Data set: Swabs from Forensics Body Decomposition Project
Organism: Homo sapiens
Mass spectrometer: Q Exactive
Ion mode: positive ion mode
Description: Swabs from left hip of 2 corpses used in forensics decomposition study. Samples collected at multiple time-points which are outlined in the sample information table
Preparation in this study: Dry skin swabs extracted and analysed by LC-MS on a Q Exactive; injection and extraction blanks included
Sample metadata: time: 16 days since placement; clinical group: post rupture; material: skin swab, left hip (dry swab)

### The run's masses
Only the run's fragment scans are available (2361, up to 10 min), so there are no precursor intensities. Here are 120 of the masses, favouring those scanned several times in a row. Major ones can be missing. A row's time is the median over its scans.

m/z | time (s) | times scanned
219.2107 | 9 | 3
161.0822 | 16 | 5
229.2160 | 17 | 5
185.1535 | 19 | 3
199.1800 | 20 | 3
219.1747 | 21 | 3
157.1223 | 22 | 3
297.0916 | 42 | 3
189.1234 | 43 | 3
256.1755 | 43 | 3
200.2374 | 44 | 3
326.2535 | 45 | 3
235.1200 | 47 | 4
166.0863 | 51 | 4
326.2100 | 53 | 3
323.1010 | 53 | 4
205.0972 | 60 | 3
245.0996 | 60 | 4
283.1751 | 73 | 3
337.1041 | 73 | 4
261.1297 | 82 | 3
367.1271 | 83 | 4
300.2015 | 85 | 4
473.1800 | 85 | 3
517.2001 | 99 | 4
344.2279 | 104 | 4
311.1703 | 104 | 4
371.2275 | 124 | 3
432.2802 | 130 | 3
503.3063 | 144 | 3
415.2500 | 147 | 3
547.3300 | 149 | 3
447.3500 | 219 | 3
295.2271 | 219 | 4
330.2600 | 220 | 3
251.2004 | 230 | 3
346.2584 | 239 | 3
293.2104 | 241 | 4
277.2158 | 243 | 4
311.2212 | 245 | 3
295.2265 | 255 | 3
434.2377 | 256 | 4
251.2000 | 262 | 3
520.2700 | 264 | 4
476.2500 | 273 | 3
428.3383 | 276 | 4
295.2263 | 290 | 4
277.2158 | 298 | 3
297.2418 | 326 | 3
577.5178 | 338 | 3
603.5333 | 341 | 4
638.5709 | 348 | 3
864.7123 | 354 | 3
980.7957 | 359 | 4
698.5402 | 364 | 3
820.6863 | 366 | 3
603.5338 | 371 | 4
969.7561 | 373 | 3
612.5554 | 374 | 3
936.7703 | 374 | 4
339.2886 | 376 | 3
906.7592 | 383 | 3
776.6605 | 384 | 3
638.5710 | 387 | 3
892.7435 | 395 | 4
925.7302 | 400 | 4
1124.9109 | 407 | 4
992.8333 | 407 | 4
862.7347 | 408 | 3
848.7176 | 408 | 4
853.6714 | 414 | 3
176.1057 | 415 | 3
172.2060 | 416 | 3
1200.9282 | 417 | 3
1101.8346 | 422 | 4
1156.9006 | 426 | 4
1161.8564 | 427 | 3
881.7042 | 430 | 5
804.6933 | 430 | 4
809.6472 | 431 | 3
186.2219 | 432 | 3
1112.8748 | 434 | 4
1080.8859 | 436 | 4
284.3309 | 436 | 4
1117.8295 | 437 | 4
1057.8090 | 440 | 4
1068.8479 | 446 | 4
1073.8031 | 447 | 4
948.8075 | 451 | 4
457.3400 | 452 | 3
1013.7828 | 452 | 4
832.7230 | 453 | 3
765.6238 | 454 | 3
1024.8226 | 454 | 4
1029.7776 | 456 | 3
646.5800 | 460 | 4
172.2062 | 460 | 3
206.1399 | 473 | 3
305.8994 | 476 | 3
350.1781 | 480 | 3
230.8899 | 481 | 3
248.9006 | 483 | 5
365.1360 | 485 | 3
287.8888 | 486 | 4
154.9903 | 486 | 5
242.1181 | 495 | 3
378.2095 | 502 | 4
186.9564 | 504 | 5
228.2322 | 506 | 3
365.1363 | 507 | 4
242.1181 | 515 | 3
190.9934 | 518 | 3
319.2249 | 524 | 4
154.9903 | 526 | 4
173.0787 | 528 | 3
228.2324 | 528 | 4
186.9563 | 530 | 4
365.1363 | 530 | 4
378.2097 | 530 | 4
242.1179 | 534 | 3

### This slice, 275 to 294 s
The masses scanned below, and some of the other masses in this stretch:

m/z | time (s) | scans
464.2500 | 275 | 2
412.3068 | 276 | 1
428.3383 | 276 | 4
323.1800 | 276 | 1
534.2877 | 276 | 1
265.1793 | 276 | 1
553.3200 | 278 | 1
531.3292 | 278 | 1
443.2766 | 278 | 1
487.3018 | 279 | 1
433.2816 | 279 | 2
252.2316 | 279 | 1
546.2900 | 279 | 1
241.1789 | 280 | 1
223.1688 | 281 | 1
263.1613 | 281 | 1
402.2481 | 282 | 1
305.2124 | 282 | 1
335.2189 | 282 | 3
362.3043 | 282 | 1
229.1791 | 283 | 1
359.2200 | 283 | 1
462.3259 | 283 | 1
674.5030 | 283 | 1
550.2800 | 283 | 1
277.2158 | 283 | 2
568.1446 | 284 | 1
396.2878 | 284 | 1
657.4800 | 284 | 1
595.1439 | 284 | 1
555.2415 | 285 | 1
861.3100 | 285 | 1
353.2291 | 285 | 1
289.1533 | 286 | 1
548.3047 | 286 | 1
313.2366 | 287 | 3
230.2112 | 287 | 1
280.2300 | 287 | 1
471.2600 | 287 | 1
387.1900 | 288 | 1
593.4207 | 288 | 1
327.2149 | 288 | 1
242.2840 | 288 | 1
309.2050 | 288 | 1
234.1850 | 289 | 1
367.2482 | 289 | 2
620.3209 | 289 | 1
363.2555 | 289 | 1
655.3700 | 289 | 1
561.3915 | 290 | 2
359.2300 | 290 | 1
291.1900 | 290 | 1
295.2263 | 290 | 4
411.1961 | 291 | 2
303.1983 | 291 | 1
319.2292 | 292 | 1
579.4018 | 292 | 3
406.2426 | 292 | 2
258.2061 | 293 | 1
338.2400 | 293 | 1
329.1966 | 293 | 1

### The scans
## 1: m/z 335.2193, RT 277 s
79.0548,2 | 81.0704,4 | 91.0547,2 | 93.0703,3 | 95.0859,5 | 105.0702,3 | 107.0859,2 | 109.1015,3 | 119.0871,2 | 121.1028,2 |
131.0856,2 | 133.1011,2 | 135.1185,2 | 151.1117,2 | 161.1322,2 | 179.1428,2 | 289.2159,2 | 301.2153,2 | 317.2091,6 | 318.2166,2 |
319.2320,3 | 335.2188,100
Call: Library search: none. Candidate ion formulas, none certain: C18H32NaO4+, score 0.16. Neutral losses: H2O to 317.2091, CH2O2 to 289.2159. By mass alone: 131.0856 C10H11+, 109.1015 C8H13+, 107.0859 C8H11+, 105.0702 C8H9+, 95.0859 C7H11+, 93.0703 C7H9+, 91.0547 C7H7+, 81.0704 C6H9+, 79.0548 C6H7+. Commonly read as 91.0547 (benzyl or tropylium), though other structures fit.

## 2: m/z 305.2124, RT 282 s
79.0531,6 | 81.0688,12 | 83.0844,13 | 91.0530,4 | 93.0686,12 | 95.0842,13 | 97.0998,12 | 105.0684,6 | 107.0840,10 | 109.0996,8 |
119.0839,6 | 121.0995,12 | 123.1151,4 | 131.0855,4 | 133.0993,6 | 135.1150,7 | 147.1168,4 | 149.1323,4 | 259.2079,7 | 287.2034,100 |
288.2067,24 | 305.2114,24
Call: Tentative composition C19H29O3+. Another ion of the same compound would help confirm this.

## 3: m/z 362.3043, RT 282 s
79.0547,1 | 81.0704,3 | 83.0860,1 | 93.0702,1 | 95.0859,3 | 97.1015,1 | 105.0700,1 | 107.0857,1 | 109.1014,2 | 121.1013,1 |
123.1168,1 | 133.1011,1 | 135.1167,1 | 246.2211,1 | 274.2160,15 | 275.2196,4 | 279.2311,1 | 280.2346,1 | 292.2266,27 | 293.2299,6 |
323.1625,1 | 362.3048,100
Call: Tentative composition C23H40NO2+.
Fragment ions:
  m/z 81.0704 C6H9+
  m/z 83.0860 C6H11+
  m/z 93.0702 C7H9+
  m/z 95.0859 C7H11+
  m/z 109.1014 C8H13+
  m/z 274.2160 C18H28NO+ loss of C5H12O
  m/z 292.2266 C18H30NO2+ loss of C5H10
  m/z 362.3048 C23H40NO2+ precursor

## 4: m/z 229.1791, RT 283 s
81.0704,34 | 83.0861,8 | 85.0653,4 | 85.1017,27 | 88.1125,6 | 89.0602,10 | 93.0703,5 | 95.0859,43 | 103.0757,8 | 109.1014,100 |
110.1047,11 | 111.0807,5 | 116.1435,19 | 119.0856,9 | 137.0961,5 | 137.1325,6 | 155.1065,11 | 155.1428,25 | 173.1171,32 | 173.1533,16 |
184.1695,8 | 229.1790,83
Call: Likely the lipid MG 10:0 (C13H26O4, [M+H-H2O]+).
Fragment ions:
  m/z 81.0704 C6H9+ loss of C7H16O3
  m/z 83.0861 C6H11+ loss of C7H14O3
  m/z 85.0653 C5H9O+ loss of C8H16O2
  m/z 85.1017 C6H13+ loss of C7H12O3
  m/z 93.0703 C7H9+
  m/z 95.0859 C7H11+ loss of C6H14O3
  m/z 103.0757 C5H11O2+ loss of C8H14O
  m/z 109.1014 C8H13+ loss of C5H12O3
  m/z 111.0807 C7H11O+ loss of C6H14O2
  m/z 119.0856 C9H11+
  m/z 137.1325 C10H17+ loss of C3H8O3
  m/z 155.1065 C9H15O2+ loss of C4H10O
  m/z 155.1428 C10H19O+ loss of C3H6O2
  m/z 173.1171 C9H17O3+ loss of C4H8
  m/z 173.1533 C10H21O2+ loss of C3H4O
  m/z 229.1790 C13H25O3+ precursor

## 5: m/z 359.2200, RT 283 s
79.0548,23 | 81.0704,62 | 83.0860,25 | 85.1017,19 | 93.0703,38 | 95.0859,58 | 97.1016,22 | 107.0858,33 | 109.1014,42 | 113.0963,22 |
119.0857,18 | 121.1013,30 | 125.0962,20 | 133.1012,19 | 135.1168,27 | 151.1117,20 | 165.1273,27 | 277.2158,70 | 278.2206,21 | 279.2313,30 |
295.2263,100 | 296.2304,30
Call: Tentative composition C22H31O4+. A better scan would help confirm this.
Fragment ions:
  m/z 79.0548 C6H7+
  m/z 81.0704 C6H9+
  m/z 83.0860 C6H11+
  m/z 85.1017 C6H13+
  m/z 93.0703 C7H9+
  m/z 95.0859 C7H11+
  m/z 97.1016 C7H13+
  m/z 107.0858 C8H11+
  m/z 109.1014 C8H13+
  m/z 113.0963 C7H13O+
  m/z 119.0857 C9H11+
  m/z 121.1013 C9H13+
  m/z 125.0962 C8H13O+
  m/z 135.1168 C10H15+
  m/z 151.1117 C10H15O+
  m/z 165.1273 C11H17O+ loss of C11H14O3
  m/z 277.2158 C18H29O2+ loss of C4H2O2

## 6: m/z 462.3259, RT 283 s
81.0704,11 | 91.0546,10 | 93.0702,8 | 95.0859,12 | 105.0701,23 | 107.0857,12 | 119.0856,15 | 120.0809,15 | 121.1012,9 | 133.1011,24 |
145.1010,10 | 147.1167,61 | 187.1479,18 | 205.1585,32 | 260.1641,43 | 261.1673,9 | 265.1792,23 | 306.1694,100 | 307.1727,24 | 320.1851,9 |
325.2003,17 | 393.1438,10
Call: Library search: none. Formula: undetermined. By mass alone: 147.1167 C11H15+, 145.1010 C11H13+, 121.1012 C9H13+, 120.0809 C8H10N+, 119.0856 C9H11+, 107.0857 C8H11+, 105.0701 C8H9+, 95.0859 C7H11+, 93.0702 C7H9+, 91.0546 C7H7+, 81.0704 C6H9+.

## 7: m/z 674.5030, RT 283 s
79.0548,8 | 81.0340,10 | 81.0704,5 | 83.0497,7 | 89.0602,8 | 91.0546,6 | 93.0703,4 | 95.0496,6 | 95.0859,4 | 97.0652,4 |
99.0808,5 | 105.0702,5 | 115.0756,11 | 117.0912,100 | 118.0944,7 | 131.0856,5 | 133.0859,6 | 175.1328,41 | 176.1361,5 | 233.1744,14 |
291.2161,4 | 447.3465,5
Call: Tentatively PPG (11), CC(O)COC(C)COC(C)COC(C)COC(C)COC(C)COC(C)COC(C)COC(C)COC(C)COC(C)CO (C33H68O12, [M+NH4]+). Class: Organooxygen compounds. A better scan would help confirm this.
Ranked candidates for C33H68O12 [M+NH4]+:
  PPG (11), CC(O)COC(C)COC(C)COC(C)COC(C)COC(C)COC(C)COC(C)COC(C)COC(C)COC(C)CO: 0.66
  other: 0.34
Fragment ions:
  m/z 79.0548 C6H7+
  m/z 81.0340 C5H5O+
  m/z 81.0704 C6H9+
  m/z 83.0497 C5H7O+
  m/z 89.0602 C4H9O2+
  m/z 91.0546 C7H7+
  m/z 93.0703 C7H9+
  m/z 95.0496 C6H7O+
  m/z 95.0859 C7H11+
  m/z 99.0808 C6H11O+
  m/z 105.0702 C8H9+
  m/z 115.0756 C6H11O2+
  m/z 117.0912 C6H13O2+
  m/z 131.0856 C10H11+
  m/z 175.1328 C9H19O3+
  m/z 233.1744 C12H25O4+

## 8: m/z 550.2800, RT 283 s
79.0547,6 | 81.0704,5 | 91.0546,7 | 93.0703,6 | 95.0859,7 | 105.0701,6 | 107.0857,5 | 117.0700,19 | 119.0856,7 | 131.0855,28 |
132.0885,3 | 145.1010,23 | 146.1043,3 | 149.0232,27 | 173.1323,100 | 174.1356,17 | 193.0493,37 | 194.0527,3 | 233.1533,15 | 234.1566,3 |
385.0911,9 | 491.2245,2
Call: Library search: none. Formula: undetermined. By mass alone: 173.1323 C13H17+, 145.1010 C11H13+, 131.0855 C10H11+, 119.0856 C9H11+, 117.0700 C9H9+, 107.0857 C8H11+, 105.0701 C8H9+, 95.0859 C7H11+, 93.0703 C7H9+, 91.0546 C7H7+, 81.0704 C6H9+, 79.0547 C6H7+.

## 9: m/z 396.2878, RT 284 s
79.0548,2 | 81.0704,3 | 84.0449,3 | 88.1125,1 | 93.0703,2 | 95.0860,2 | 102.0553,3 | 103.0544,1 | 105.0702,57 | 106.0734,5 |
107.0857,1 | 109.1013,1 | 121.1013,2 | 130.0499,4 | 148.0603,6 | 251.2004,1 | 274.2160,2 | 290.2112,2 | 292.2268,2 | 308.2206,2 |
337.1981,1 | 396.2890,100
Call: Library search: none. Candidate ion formulas, none certain: C19H43NO5P+, score 0.48; C26H38NO2+, score 0.17. By mass alone: 130.0499 C5H8NO3+, 105.0702 C8H9+, 102.0553 C4H8NO2+, 84.0449 C4H6NO+.

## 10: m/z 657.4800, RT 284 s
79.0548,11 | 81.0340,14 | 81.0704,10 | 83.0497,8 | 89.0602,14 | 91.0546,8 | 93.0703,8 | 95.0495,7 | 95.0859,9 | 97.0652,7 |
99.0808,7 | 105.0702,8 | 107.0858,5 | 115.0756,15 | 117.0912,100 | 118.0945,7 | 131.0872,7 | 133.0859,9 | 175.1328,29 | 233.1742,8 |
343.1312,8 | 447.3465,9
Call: Likely PPG (11), CC(O)COC(C)COC(C)COC(C)COC(C)COC(C)COC(C)COC(C)COC(C)COC(C)COC(C)CO (C33H68O12, [M+H]+).
Ranked candidates for C33H68O12 [M+H]+:
  PPG (11), CC(O)COC(C)COC(C)COC(C)COC(C)COC(C)COC(C)COC(C)COC(C)COC(C)COC(C)CO: 0.78
  other: 0.22
Fragment ions:
  m/z 79.0548 C6H7+
  m/z 81.0340 C5H5O+
  m/z 81.0704 C6H9+
  m/z 83.0497 C5H7O+
  m/z 89.0602 C4H9O2+
  m/z 91.0546 C7H7+
  m/z 93.0703 C7H9+
  m/z 95.0495 C6H7O+
  m/z 95.0859 C7H11+
  m/z 97.0652 C6H9O+
  m/z 99.0808 C6H11O+
  m/z 105.0702 C8H9+
  m/z 107.0858 C8H11+
  m/z 115.0756 C6H11O2+
  m/z 117.0912 C6H13O2+
  m/z 175.1328 C9H19O3+
  m/z 233.1742 C12H25O4+

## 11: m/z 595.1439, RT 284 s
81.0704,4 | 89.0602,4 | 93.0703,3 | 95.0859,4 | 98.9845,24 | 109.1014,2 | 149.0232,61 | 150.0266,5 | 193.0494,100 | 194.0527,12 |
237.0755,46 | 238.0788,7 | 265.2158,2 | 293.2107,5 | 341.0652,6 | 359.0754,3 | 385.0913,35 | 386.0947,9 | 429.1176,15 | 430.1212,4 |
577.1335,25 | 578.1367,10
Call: Tentatively O=C(O)c1ccc(C(=O)OCCOC(=O)c2ccc(C(=O)OCCOC(=O)c3ccc(C(=O)OCCO)cc3)cc2)cc1 (C30H26O13, [M+H]+).
Ranked candidates for C30H26O13 [M+H]+:
  O=C(O)c1ccc(C(=O)OCCOC(=O)c2ccc(C(=O)OCCOC(=O)c3ccc(C(=O)OCCO)cc3)cc2)cc1: 0.59
  other: 0.41
Fragment ions:
  m/z 95.0859 C7H11+
  m/z 149.0232 C8H5O3+
  m/z 193.0494 C10H9O4+
  m/z 237.0755 C12H13O5+
  m/z 341.0652 C18H13O7+
  m/z 385.0913 C20H17O8+
  m/z 429.1176 C22H21O9+ loss of C8H6O4
  m/z 577.1335 C30H25O12+ loss of H2O

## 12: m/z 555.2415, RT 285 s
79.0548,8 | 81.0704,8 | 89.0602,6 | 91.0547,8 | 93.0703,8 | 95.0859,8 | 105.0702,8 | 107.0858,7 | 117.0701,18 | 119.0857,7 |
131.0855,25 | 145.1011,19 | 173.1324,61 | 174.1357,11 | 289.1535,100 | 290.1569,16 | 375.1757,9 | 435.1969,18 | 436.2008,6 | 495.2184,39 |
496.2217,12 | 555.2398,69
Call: Tentative composition C25H40NaO12+. Another ion of the same compound would help confirm this.
Fragment ions:
  m/z 79.0548 C6H7+
  m/z 81.0704 C6H9+
  m/z 89.0602 C4H9O2+
  m/z 91.0547 C7H7+
  m/z 93.0703 C7H9+
  m/z 95.0859 C7H11+
  m/z 105.0702 C8H9+
  m/z 107.0858 C8H11+
  m/z 117.0701 C9H9+
  m/z 119.0857 C9H11+
  m/z 131.0855 C10H11+
  m/z 145.1011 C11H13+
  m/z 173.1324 C13H17+
  m/z 495.2184 C23H36NaO10+ loss of C2H4O2
  m/z 555.2398 C25H40NaO12+ precursor

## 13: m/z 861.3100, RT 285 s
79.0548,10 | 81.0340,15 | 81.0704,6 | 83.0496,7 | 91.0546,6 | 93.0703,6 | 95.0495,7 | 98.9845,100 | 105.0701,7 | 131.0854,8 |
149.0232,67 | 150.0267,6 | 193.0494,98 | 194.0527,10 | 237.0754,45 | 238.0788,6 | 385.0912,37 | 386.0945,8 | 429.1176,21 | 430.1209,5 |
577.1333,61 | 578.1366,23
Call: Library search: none. Formula: undetermined. By mass alone: 131.0854 C10H11+, 105.0701 C8H9+, 95.0495 C6H7O+, 93.0703 C7H9+, 91.0546 C7H7+, 83.0496 C5H7O+, 81.0704 C6H9+, 81.0340 C5H5O+, 79.0548 C6H7+.

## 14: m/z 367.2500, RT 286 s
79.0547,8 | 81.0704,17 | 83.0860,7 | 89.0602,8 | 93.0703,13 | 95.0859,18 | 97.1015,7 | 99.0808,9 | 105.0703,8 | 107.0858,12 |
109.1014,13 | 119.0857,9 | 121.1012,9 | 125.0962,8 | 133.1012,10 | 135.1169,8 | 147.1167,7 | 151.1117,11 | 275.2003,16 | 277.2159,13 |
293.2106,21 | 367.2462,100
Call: Tentative composition C21H35O5+.
Fragment ions:
  m/z 79.0547 C6H7+
  m/z 81.0704 C6H9+
  m/z 83.0860 C6H11+
  m/z 93.0703 C7H9+
  m/z 95.0859 C7H11+
  m/z 97.1015 C7H13+
  m/z 99.0808 C6H11O+
  m/z 105.0703 C8H9+
  m/z 107.0858 C8H11+
  m/z 109.1014 C8H13+
  m/z 119.0857 C9H11+
  m/z 121.1012 C9H13+
  m/z 125.0962 C8H13O+
  m/z 135.1169 C10H15+
  m/z 147.1167 C11H15+
  m/z 151.1117 C10H15O+
  m/z 275.2003 C18H27O2+ loss of C3H8O3
  m/z 277.2159 C18H29O2+ loss of C3H6O3
  m/z 293.2106 C18H29O3+ loss of C3H6O2
  m/z 367.2462 C21H35O5+ precursor

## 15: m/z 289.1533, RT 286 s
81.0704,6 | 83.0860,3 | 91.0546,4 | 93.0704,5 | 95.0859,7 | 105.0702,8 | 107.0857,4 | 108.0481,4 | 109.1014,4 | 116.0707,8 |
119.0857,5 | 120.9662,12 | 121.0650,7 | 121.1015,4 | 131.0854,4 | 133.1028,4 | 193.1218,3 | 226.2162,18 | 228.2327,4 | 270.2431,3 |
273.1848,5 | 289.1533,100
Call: Tentative composition C12H27NaO4P+. This spectrum alone may not be enough to confirm it.

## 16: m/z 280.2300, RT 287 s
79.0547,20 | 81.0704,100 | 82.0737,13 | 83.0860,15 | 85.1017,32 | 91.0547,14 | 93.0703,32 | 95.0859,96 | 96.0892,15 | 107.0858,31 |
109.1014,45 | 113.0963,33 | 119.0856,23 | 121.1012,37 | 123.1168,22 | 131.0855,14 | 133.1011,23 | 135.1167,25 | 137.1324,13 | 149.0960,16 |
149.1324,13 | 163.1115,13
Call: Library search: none. Formula: undetermined. By mass alone: 79.0547 C6H7+.

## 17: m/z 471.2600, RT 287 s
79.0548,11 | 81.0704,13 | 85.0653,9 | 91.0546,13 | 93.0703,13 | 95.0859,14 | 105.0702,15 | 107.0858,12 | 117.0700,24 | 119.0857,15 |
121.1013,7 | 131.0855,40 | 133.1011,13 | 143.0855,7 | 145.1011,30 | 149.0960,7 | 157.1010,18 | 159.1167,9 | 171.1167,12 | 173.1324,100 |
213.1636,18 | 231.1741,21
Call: Tentative composition C24H39O9+.
Fragment ions:
  m/z 79.0548 C6H7+
  m/z 81.0704 C6H9+
  m/z 85.0653 C5H9O+
  m/z 91.0546 C7H7+
  m/z 93.0703 C7H9+
  m/z 95.0859 C7H11+
  m/z 105.0702 C8H9+
  m/z 107.0858 C8H11+
  m/z 117.0700 C9H9+
  m/z 119.0857 C9H11+
  m/z 121.1013 C9H13+
  m/z 131.0855 C10H11+
  m/z 143.0855 C11H11+
  m/z 145.1011 C11H13+
  m/z 149.0960 C10H13O+
  m/z 157.1010 C12H13+
  m/z 159.1167 C12H15+
  m/z 171.1167 C13H15+
  m/z 173.1324 C13H17+
  m/z 213.1636 C16H21+
  m/z 231.1741 C16H23O+

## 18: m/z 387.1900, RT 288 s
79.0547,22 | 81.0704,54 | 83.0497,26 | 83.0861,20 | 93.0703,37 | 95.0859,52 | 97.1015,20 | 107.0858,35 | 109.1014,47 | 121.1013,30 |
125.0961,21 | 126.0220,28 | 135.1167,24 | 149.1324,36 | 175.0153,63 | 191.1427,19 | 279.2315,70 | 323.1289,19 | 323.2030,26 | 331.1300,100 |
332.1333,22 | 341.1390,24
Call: Tentative composition C21H27N2O5+. A better scan would help confirm this.
Fragment ions:
  m/z 79.0547 C6H7+
  m/z 81.0704 C6H9+
  m/z 83.0497 C5H7O+
  m/z 83.0861 C6H11+
  m/z 93.0703 C7H9+
  m/z 95.0859 C7H11+
  m/z 97.1015 C7H13+
  m/z 107.0858 C8H11+
  m/z 109.1014 C8H13+
  m/z 121.1013 C9H13+
  m/z 125.0961 C8H13O+
  m/z 135.1167 C10H15+
  m/z 149.1324 C11H17+
  m/z 191.1427 C13H19O+ loss of C8H8N2O4
  m/z 323.1289 C20H19O4+
  m/z 331.1300 C17H19N2O5+ loss of C4H8
  m/z 341.1390 C20H21O5+ loss of CH6N2

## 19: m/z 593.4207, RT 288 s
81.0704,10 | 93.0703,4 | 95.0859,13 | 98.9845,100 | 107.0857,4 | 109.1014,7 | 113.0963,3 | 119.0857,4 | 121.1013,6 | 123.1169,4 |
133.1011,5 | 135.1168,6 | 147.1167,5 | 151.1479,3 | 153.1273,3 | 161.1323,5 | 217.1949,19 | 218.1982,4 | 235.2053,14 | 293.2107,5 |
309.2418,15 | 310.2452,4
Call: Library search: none. Formula: undetermined. By mass alone: 135.1168 C10H15+, 121.1013 C9H13+, 109.1014 C8H13+, 95.0859 C7H11+, 81.0704 C6H9+.

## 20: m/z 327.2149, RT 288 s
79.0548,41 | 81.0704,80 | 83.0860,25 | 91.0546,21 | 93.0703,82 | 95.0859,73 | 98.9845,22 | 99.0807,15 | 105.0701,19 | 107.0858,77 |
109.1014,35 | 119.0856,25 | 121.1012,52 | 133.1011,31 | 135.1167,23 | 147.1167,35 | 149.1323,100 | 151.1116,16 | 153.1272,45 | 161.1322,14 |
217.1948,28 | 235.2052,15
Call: Tentative composition C18H31O5+. Another ion of the same compound would help confirm this.
Fragment ions:
  m/z 79.0548 C6H7+
  m/z 81.0704 C6H9+
  m/z 83.0860 C6H11+
  m/z 91.0546 C7H7+
  m/z 93.0703 C7H9+
  m/z 95.0859 C7H11+
  m/z 99.0807 C6H11O+
  m/z 105.0701 C8H9+
  m/z 107.0858 C8H11+
  m/z 109.1014 C8H13+
  m/z 119.0856 C9H11+
  m/z 121.1012 C9H13+
  m/z 135.1167 C10H15+ loss of C8H16O5
  m/z 147.1167 C11H15+ loss of C7H16O5
  m/z 149.1323 C11H17+ loss of C7H14O5
  m/z 151.1116 C10H15O+ loss of C8H16O4
  m/z 153.1272 C10H17O+ loss of C8H14O4
  m/z 161.1322 C12H17+ loss of C6H14O5
  m/z 217.1948 C16H25+ loss of C2H6O5
  m/z 235.2052 C16H27O+ loss of C2H4O4

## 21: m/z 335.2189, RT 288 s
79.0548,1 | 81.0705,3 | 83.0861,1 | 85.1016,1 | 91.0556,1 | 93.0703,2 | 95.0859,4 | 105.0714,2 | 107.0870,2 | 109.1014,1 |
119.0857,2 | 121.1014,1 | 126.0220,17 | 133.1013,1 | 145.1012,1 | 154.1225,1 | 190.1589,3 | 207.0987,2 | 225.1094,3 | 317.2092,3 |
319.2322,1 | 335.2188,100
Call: Likely formula C18H32O4 ([M+Na]+, ion C18H32NaO4+).

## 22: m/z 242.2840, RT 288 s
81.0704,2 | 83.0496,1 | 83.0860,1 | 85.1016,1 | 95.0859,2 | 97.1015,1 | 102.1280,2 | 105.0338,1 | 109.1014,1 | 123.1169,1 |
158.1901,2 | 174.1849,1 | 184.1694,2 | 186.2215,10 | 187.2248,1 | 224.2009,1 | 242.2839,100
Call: Composition C16H36N+; not identified further.
Fragment ions:
  m/z 83.0860 C6H11+
  m/z 85.1016 C6H13+ loss of C10H23N
  m/z 97.1015 C7H13+
  m/z 102.1280 C6H16N+ loss of C10H20
  m/z 158.1901 C10H24N+ loss of C6H12
  m/z 186.2215 C12H28N+ loss of C4H8
  m/z 242.2839 C16H36N+ precursor

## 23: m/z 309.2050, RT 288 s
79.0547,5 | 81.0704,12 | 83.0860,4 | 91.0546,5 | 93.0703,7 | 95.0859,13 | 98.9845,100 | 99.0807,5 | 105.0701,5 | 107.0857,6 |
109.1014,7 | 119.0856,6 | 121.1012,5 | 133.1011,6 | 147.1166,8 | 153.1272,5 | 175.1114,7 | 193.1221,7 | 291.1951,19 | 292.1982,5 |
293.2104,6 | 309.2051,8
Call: Composition C18H29O4+; not identified further. Much of the strong signal is not assigned to this ion.

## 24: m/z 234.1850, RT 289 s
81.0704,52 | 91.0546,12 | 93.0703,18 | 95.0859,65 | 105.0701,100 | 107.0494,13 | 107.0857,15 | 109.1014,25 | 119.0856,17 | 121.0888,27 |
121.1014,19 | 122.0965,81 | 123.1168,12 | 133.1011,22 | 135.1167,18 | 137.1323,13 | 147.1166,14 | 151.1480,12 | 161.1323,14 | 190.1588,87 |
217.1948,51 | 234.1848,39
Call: [M+H]+ of C15H23NO; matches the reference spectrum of CCCCCCC(=O)NCCc1ccccc1.
Fragment ions:
  m/z 81.0704 C6H9+ loss of C9H15NO
  m/z 91.0546 C7H7+ benzyl/tropylium
  m/z 93.0703 C7H9+ loss of C8H15NO
  m/z 95.0859 C7H11+ loss of C8H13NO
  m/z 105.0701 C8H9+ loss of C7H15NO
  m/z 107.0494 C7H7O+ loss of C8H17N
  m/z 107.0857 C8H11+ loss of C7H13NO
  m/z 109.1014 C8H13+ loss of C7H11NO
  m/z 119.0856 C9H11+ loss of C6H13NO
  m/z 121.0888 C8H11N+•
  m/z 121.1014 C9H13+ loss of C6H11NO
  m/z 122.0965 C8H12N+ loss of C7H12O
  m/z 123.1168 C9H15+ loss of C6H9NO
  m/z 135.1167 C10H15+ loss of C5H9NO
  m/z 137.1323 C10H17+ loss of C5H7NO
  m/z 147.1166 C11H15+ loss of C4H9NO
  m/z 151.1480 C11H19+ loss of C4H5NO
  m/z 161.1323 C12H17+ loss of C3H7NO
  m/z 190.1588 C13H20N+ loss of C2H4O
  m/z 234.1848 C15H24NO+ precursor

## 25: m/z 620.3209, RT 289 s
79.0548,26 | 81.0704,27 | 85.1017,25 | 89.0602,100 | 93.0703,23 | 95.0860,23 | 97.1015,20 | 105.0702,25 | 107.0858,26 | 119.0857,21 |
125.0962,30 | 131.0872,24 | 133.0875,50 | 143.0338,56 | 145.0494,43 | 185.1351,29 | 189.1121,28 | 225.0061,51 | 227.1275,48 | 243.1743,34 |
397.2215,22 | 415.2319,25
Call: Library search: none. Candidate ion formulas, none certain: C36H46NO8+, score 0.27. By mass alone: 119.0857 C9H11+, 107.0858 C8H11+, 105.0702 C8H9+, 97.1015 C7H13+, 95.0860 C7H11+, 93.0703 C7H9+, 89.0602 C4H9O2+, 85.1017 C6H13+, 81.0704 C6H9+, 79.0548 C6H7+. Commonly read as 89.0602 (polyethylene glycol unit), though other structures fit.

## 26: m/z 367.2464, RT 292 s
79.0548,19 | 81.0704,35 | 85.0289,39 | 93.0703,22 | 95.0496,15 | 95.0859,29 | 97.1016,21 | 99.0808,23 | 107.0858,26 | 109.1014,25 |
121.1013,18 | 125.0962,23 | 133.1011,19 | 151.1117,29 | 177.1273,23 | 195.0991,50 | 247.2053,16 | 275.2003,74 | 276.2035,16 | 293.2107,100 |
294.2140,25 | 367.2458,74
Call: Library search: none. Formula: undetermined. By mass alone: 121.1013 C9H13+, 109.1014 C8H13+, 107.0858 C8H11+, 99.0808 C6H11O+, 97.1016 C7H13+, 95.0859 C7H11+, 95.0496 C6H7O+, 93.0703 C7H9+, 85.0289 C4H5O2+, 81.0704 C6H9+, 79.0548 C6H7+.

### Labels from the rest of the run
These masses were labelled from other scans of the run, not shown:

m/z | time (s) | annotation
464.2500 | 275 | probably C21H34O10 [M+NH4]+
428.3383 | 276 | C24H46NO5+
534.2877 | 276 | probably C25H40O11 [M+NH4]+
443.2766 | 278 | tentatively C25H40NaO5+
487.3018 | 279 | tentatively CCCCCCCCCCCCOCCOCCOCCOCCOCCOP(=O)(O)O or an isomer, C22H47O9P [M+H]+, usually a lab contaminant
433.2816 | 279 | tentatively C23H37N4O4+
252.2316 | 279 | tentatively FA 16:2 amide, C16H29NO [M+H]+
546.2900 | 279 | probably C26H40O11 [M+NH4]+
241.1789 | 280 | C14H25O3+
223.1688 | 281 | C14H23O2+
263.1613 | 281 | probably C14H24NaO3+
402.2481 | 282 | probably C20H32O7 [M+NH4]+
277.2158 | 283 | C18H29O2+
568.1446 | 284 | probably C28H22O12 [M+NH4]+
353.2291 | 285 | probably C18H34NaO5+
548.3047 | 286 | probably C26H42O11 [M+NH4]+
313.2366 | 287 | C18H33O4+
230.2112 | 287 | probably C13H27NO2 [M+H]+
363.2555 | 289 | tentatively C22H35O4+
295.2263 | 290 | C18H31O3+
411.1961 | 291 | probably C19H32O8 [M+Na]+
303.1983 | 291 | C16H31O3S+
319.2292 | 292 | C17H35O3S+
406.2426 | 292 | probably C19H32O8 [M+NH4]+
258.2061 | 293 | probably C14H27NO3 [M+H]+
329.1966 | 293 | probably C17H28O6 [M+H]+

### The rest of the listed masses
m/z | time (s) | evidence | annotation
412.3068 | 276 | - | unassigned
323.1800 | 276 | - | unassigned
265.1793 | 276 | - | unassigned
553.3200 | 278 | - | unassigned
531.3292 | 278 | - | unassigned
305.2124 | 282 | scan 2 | tentatively C19H29O3+
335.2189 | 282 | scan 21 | probably C18H32O4 [M+Na]+
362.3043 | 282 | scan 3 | tentatively C23H40NO2+
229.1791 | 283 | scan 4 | likely MG 10:0, C13H26O4 [M+H-H2O]+
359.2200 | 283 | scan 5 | tentatively C22H31O4+
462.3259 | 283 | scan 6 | unassigned
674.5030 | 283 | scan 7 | tentatively PPG (11), C33H68O12 [M+NH4]+, usually a lab contaminant
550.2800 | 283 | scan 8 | unassigned
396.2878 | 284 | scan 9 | unassigned
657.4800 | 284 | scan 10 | likely PPG (11), C33H68O12 [M+H]+, usually a lab contaminant
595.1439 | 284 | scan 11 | tentatively O=C(O)c1ccc(C(=O)OCCOC(=O)c2ccc(C(=O)OCCOC(=O)c3ccc(C(=O)OCCO)cc3)cc2)cc1, C30H26O13 [M+H]+, usually a lab contaminant
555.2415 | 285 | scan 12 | tentatively C25H40NaO12+
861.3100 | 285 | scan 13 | unassigned
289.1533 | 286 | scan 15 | tentatively C12H27NaO4P+
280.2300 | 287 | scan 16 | unassigned
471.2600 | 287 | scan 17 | tentatively C24H39O9+
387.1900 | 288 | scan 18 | tentatively C21H27N2O5+
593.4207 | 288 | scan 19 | unassigned
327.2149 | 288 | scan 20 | tentatively C18H31O5+
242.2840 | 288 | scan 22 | C16H36N+
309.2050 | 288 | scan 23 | probably C18H29O4+ (the spectrum may be mixed)
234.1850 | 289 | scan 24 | putatively CCCCCCC(=O)NCCc1ccccc1, C15H23NO [M+H]+
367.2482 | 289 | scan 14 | tentatively C21H35O5+
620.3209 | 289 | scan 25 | unassigned
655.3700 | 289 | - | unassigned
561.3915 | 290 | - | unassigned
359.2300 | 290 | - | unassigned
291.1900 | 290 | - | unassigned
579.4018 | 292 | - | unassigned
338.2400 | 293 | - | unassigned